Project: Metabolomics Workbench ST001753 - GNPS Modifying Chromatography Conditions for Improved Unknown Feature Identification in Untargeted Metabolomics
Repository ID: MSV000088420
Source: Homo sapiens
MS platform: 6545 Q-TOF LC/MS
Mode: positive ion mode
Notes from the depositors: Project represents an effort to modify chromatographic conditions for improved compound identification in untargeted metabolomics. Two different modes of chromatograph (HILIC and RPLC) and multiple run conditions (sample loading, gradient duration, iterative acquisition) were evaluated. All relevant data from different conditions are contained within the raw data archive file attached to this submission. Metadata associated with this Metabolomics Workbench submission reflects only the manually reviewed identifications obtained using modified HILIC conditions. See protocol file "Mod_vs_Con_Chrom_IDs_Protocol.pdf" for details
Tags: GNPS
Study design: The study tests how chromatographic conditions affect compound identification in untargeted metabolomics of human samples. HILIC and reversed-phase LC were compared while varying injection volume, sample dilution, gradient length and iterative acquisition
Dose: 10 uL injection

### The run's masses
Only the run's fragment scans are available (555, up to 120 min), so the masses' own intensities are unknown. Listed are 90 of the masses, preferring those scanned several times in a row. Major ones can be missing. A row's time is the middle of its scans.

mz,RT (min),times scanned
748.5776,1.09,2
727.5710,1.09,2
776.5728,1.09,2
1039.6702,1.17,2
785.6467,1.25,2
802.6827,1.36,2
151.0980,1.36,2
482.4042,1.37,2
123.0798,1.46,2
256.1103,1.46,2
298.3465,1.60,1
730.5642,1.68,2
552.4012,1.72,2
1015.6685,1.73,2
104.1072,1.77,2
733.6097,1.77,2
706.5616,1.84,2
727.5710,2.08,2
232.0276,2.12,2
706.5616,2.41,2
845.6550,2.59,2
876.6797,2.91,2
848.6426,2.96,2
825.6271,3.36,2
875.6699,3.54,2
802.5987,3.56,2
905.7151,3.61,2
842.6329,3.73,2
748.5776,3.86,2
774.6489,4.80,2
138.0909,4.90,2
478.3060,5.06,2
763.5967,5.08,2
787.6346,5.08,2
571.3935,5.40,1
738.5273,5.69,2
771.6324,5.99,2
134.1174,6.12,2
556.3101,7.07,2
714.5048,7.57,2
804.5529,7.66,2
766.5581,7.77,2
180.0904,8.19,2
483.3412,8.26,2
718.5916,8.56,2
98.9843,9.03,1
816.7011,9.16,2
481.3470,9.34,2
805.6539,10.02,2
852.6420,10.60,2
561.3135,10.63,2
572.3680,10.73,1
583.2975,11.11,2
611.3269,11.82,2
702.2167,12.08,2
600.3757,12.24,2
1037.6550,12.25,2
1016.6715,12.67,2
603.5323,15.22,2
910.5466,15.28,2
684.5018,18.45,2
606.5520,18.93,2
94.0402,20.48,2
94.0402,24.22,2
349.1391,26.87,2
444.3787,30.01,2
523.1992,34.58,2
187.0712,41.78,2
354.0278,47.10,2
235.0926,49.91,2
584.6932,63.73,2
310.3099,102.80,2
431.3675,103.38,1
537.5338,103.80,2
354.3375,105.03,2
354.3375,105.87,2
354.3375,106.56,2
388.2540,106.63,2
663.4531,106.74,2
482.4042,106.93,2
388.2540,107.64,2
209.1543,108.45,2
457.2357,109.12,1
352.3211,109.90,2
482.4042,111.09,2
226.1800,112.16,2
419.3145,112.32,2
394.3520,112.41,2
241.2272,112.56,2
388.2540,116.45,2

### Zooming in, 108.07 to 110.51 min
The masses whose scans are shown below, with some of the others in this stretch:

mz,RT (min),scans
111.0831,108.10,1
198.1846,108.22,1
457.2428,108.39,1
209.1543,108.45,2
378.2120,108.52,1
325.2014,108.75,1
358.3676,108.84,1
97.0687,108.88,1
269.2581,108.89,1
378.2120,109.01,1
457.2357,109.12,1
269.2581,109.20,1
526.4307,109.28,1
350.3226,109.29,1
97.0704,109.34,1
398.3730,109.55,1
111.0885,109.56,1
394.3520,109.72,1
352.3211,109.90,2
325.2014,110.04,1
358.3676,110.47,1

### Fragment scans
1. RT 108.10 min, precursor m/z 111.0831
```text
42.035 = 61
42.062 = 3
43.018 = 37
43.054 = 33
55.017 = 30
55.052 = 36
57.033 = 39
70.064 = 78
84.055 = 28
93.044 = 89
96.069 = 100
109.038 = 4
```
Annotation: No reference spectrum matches. No formula scored well.

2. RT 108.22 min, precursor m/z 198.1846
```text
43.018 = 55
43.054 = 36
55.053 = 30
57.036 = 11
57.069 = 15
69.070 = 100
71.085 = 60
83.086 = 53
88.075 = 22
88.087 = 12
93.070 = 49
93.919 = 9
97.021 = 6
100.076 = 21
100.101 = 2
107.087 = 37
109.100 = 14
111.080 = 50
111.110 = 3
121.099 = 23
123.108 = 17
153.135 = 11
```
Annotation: Composition C12H24NO+; not identified further. Confidence 0.95.
Ranked candidates for C12H23NO [M+H]+: Azacyclotridecan-2-one, O=C1CCCCCCCCCCCN1 (14%) | 12-methyl-azacyclododecan-2-one, CC1CCCCCCCCCC(=O)N1 (4%) | something else (82%)
Assigned peaks: 111.080: C7H11O+ (C5H13N lost) | 109.100: C8H13+ (C4H11NO lost) | 107.087: C8H11+ | 100.076: C5H10NO+ (C7H14 lost) | 93.070: C7H9+ | 88.075: C4H10NO+ (C8H14 lost) | 83.086: C6H11+ (C6H13NO lost) | 71.085: C5H11+ (C7H13NO lost) | 69.070: C5H9+ (C7H15NO lost) | 57.069: C4H9+ (C8H15NO lost) | 55.053: C4H7+ (C8H17NO lost) | 43.054: C3H7+ (C9H17NO lost) | 43.018: C2H3O+ (C10H21N lost)

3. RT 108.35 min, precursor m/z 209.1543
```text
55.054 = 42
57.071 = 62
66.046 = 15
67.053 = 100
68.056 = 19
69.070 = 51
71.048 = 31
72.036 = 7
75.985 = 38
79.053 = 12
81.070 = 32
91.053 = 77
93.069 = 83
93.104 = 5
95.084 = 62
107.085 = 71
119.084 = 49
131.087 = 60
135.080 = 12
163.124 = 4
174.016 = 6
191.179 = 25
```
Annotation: Composition C13H21O2+; not identified further. Confidence 1.00.
Assigned peaks: 135.080: C9H11O+ (C4H10O lost) | 107.085: C8H11+ (C5H10O2 lost) | 95.084: C7H11+ (C6H10O2 lost) | 93.069: C7H9+ (C6H12O2 lost) | 91.053: C7H7+ (C6H14O2 lost) | 81.070: C6H9+ (C7H12O2 lost) | 79.053: C6H7+ (C7H14O2 lost) | 71.048: C4H7O+ (C9H14O lost) | 69.070: C5H9+ (C8H12O2 lost) | 67.053: C5H7+ (C8H14O2 lost) | 57.071: C4H9+ (C9H12O2 lost) | 55.054: C4H7+ (C9H14O2 lost)

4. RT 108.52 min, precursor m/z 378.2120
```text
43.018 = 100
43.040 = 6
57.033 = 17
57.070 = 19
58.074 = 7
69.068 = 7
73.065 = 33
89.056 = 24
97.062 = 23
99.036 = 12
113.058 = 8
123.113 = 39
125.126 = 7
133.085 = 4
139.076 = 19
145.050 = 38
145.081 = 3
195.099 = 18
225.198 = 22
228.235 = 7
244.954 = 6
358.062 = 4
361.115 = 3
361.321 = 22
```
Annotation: Best ion formula, uncertain: C17H32NO8+. This spectrum alone may not be enough to confirm it. Confidence 0.57.
Ranked candidates for C17H28O8 [M+NH4]+: C(OCC(COCC1CO1)(COCC1CO1)COCC1CO1)C1CO1 (17%) | something else (83%)
Assigned peaks: 145.050: C6H9O4+ | 133.085: C6H13O3+ | 73.065: C4H9O+ | 57.070: C4H9+ | 57.033: C3H5O+ | 43.018: C2H3O+

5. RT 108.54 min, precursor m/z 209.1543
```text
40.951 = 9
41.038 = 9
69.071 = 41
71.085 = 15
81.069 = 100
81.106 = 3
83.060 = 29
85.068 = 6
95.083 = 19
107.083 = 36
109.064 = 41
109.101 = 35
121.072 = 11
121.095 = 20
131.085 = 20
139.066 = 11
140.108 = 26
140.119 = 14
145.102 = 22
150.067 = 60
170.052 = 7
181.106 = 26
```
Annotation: Composition C13H21O2+; not identified further.

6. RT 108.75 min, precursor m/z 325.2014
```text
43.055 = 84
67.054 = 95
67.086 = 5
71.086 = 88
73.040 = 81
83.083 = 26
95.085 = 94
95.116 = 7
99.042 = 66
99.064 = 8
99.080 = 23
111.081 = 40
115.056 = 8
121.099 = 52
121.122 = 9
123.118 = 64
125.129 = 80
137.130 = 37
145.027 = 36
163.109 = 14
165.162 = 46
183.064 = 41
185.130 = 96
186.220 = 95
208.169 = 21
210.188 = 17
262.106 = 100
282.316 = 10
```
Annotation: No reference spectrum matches. No formula scored well. Small ions: 123.118 C9H15+, 111.081 C7H11O+, 95.085 C7H11+, 73.040 C2H5N2O+, 71.086 C5H11+, 67.054 C5H7+, 43.055 C3H7+.

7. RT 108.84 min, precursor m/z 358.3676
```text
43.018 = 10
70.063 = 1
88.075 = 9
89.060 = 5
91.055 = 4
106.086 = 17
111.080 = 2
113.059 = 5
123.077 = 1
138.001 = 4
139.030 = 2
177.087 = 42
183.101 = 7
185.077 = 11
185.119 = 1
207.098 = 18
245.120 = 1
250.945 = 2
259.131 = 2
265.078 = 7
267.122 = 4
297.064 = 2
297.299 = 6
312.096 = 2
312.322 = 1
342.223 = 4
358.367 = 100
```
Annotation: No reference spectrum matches. No formula scored well. Small ions: 106.086 C4H12NO2+, 91.055 C7H7+, 89.060 C4H9O2+, 88.075 C4H10NO+, 43.018 C2H3O+.

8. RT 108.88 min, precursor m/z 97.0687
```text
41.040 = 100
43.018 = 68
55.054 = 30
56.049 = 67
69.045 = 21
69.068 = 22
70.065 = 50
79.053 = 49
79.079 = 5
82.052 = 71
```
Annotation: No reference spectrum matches. No formula scored well.

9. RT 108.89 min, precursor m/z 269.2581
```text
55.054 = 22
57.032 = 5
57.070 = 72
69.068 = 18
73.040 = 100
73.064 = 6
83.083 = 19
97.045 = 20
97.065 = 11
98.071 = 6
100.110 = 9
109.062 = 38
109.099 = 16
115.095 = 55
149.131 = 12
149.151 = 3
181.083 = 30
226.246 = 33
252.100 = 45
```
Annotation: Likely formula C16H32N2O ([M+H]+, ion C16H33N2O+). Some main peaks are unassigned, so the spectrum may be mixed.

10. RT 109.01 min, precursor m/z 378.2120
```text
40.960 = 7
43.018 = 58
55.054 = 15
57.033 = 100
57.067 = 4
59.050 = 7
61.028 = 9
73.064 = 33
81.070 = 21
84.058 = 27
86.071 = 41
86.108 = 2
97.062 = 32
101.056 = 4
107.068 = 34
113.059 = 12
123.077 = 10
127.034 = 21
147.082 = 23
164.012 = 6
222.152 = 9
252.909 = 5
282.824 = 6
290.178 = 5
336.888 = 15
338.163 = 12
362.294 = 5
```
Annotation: Best ion formula, uncertain: C17H32NO8+. This spectrum alone may not be enough to confirm it. Confidence 0.59.
Ranked candidates for C17H28O8 [M+NH4]+: C(OCC(COCC1CO1)(COCC1CO1)COCC1CO1)C1CO1 (17%) | something else (83%)
Assigned peaks: 113.059: C6H9O2+ | 81.070: C6H9+ | 73.064: C4H9O+ | 61.028: C2H5O2+ | 59.050: C3H7O+ | 57.033: C3H5O+ | 55.054: C4H7+ | 43.018: C2H3O+

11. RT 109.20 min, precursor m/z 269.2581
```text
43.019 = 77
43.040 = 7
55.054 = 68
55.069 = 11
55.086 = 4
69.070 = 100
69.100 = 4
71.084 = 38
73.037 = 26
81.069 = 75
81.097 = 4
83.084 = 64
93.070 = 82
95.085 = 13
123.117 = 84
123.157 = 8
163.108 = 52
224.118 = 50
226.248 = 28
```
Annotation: Best ion formula, uncertain: C16H33N2O+. Confidence 0.64.
Assigned peaks: 123.117: C9H15+ (C7H18N2O lost) | 95.085: C7H11+ (C9H22N2O lost) | 93.070: C7H9+ | 83.084: C6H11+ (C10H22N2O lost) | 81.069: C6H9+ (C10H24N2O lost) | 71.084: C5H11+ (C11H22N2O lost) | 69.070: C5H9+ | 55.054: C4H7+

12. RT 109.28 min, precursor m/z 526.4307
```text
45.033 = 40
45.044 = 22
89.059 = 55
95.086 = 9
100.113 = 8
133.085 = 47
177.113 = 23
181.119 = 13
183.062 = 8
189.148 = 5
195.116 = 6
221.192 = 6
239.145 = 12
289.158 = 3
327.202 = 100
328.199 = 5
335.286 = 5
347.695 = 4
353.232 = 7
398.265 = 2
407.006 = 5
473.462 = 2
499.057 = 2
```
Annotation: Likely formula C27H56O8 ([M+NH4]+, ion C27H60NO8+). Confidence 0.92. Likely class: Organooxygen compounds.
Ranked candidates for C27H56O8 [M+NH4]+: CCCCCCCCCCCC(C)OCCOCCOCCOCCOCCOCCOCCO (in silico) (7%) | CCCCCCCCCCCCCOCCOCCOCCOCCOCCOCCOCCO (7%) | something else (86%)
Assigned peaks: 327.202: C14H31O8+ (C13H29N lost) | 195.116: C15H15+ | 189.148: C10H21O3+ | 95.086: C7H11+ | 45.033: C2H5O+

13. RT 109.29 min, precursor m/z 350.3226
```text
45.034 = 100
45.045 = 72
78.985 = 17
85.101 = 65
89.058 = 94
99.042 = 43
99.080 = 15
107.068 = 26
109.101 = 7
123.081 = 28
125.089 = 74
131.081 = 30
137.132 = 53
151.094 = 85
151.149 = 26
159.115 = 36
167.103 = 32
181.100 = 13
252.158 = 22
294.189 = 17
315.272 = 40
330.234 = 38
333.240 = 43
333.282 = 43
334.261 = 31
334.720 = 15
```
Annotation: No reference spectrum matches. No formula scored well. Small ions: 137.132 C10H17+, 131.081 C5H11N2O2+, 123.081 C8H11O+, 109.101 C8H13+, 85.101 C6H13+, 45.034 C2H5O+.

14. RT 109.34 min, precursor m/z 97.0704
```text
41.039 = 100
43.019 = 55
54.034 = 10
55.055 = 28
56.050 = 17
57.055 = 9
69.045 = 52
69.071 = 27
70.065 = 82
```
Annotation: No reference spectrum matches. No formula scored well.

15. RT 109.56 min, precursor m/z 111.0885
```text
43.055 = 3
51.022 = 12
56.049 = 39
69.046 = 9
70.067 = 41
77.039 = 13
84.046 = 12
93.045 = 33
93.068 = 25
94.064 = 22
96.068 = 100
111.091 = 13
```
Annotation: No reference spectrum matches. No formula scored well.

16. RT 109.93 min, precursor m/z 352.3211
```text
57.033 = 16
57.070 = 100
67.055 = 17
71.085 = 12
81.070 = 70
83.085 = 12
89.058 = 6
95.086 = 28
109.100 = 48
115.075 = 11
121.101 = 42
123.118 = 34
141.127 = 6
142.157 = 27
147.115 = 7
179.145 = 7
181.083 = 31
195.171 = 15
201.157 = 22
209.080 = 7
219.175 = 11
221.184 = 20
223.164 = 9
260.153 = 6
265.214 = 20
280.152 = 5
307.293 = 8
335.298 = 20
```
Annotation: Composition C22H42NO2+; not identified further. Confidence 0.90.
Assigned peaks: 265.214: C17H29O2+ (C5H13N lost) | 141.127: C9H17O+ | 121.101: C9H13+ | 115.075: C6H11O2+ | 95.086: C7H11+ | 83.085: C6H11+ | 81.070: C6H9+ | 71.085: C5H11+ | 67.055: C5H7+ | 57.070: C4H9+ | 57.033: C3H5O+

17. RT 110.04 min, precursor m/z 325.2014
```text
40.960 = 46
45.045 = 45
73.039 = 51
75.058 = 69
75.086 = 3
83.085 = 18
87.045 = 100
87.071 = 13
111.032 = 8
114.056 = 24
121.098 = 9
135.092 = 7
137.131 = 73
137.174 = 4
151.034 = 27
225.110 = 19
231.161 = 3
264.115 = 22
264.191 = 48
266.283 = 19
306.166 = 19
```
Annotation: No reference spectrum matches. No formula scored well. Small ions: 114.056 C5H8NO2+, 83.085 C6H11+, 73.039 C2H5N2O+.

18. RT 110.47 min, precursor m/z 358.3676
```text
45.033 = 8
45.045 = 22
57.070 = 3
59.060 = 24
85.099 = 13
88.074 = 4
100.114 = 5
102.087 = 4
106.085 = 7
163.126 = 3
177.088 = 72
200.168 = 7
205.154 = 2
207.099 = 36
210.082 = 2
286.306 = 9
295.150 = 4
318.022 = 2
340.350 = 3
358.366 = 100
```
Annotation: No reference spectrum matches. No formula scored well. Small ions: 106.085 C4H12NO2+, 59.060 C2H7N2+, 45.033 C2H5O+.

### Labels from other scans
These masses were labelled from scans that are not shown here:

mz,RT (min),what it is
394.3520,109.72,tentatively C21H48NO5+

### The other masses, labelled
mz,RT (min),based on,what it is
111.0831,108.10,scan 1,unknown
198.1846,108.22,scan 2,C12H24NO+
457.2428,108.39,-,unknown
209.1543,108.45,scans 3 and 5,C13H21O2+
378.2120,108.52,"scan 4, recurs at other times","tentatively C17H32NO8+ (perhaps background, or a peak's tail)"
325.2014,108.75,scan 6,unknown
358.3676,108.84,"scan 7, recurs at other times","unknown (perhaps background, or a peak's tail)"
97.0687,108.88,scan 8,unknown
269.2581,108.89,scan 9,probably C16H32N2O [M+H]+ (the spectrum may be mixed)
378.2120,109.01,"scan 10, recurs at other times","tentatively C17H32NO8+ (perhaps background, or a peak's tail)"
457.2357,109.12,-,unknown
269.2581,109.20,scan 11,tentatively C16H33N2O+
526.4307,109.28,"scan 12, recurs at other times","probably C27H56O8 [M+NH4]+ (perhaps background, or a peak's tail)"
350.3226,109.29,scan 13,unknown
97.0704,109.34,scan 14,unknown
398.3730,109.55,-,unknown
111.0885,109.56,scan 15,unknown
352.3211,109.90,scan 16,C22H42NO2+
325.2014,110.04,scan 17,unknown
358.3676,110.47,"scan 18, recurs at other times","unknown (perhaps background, or a peak's tail)"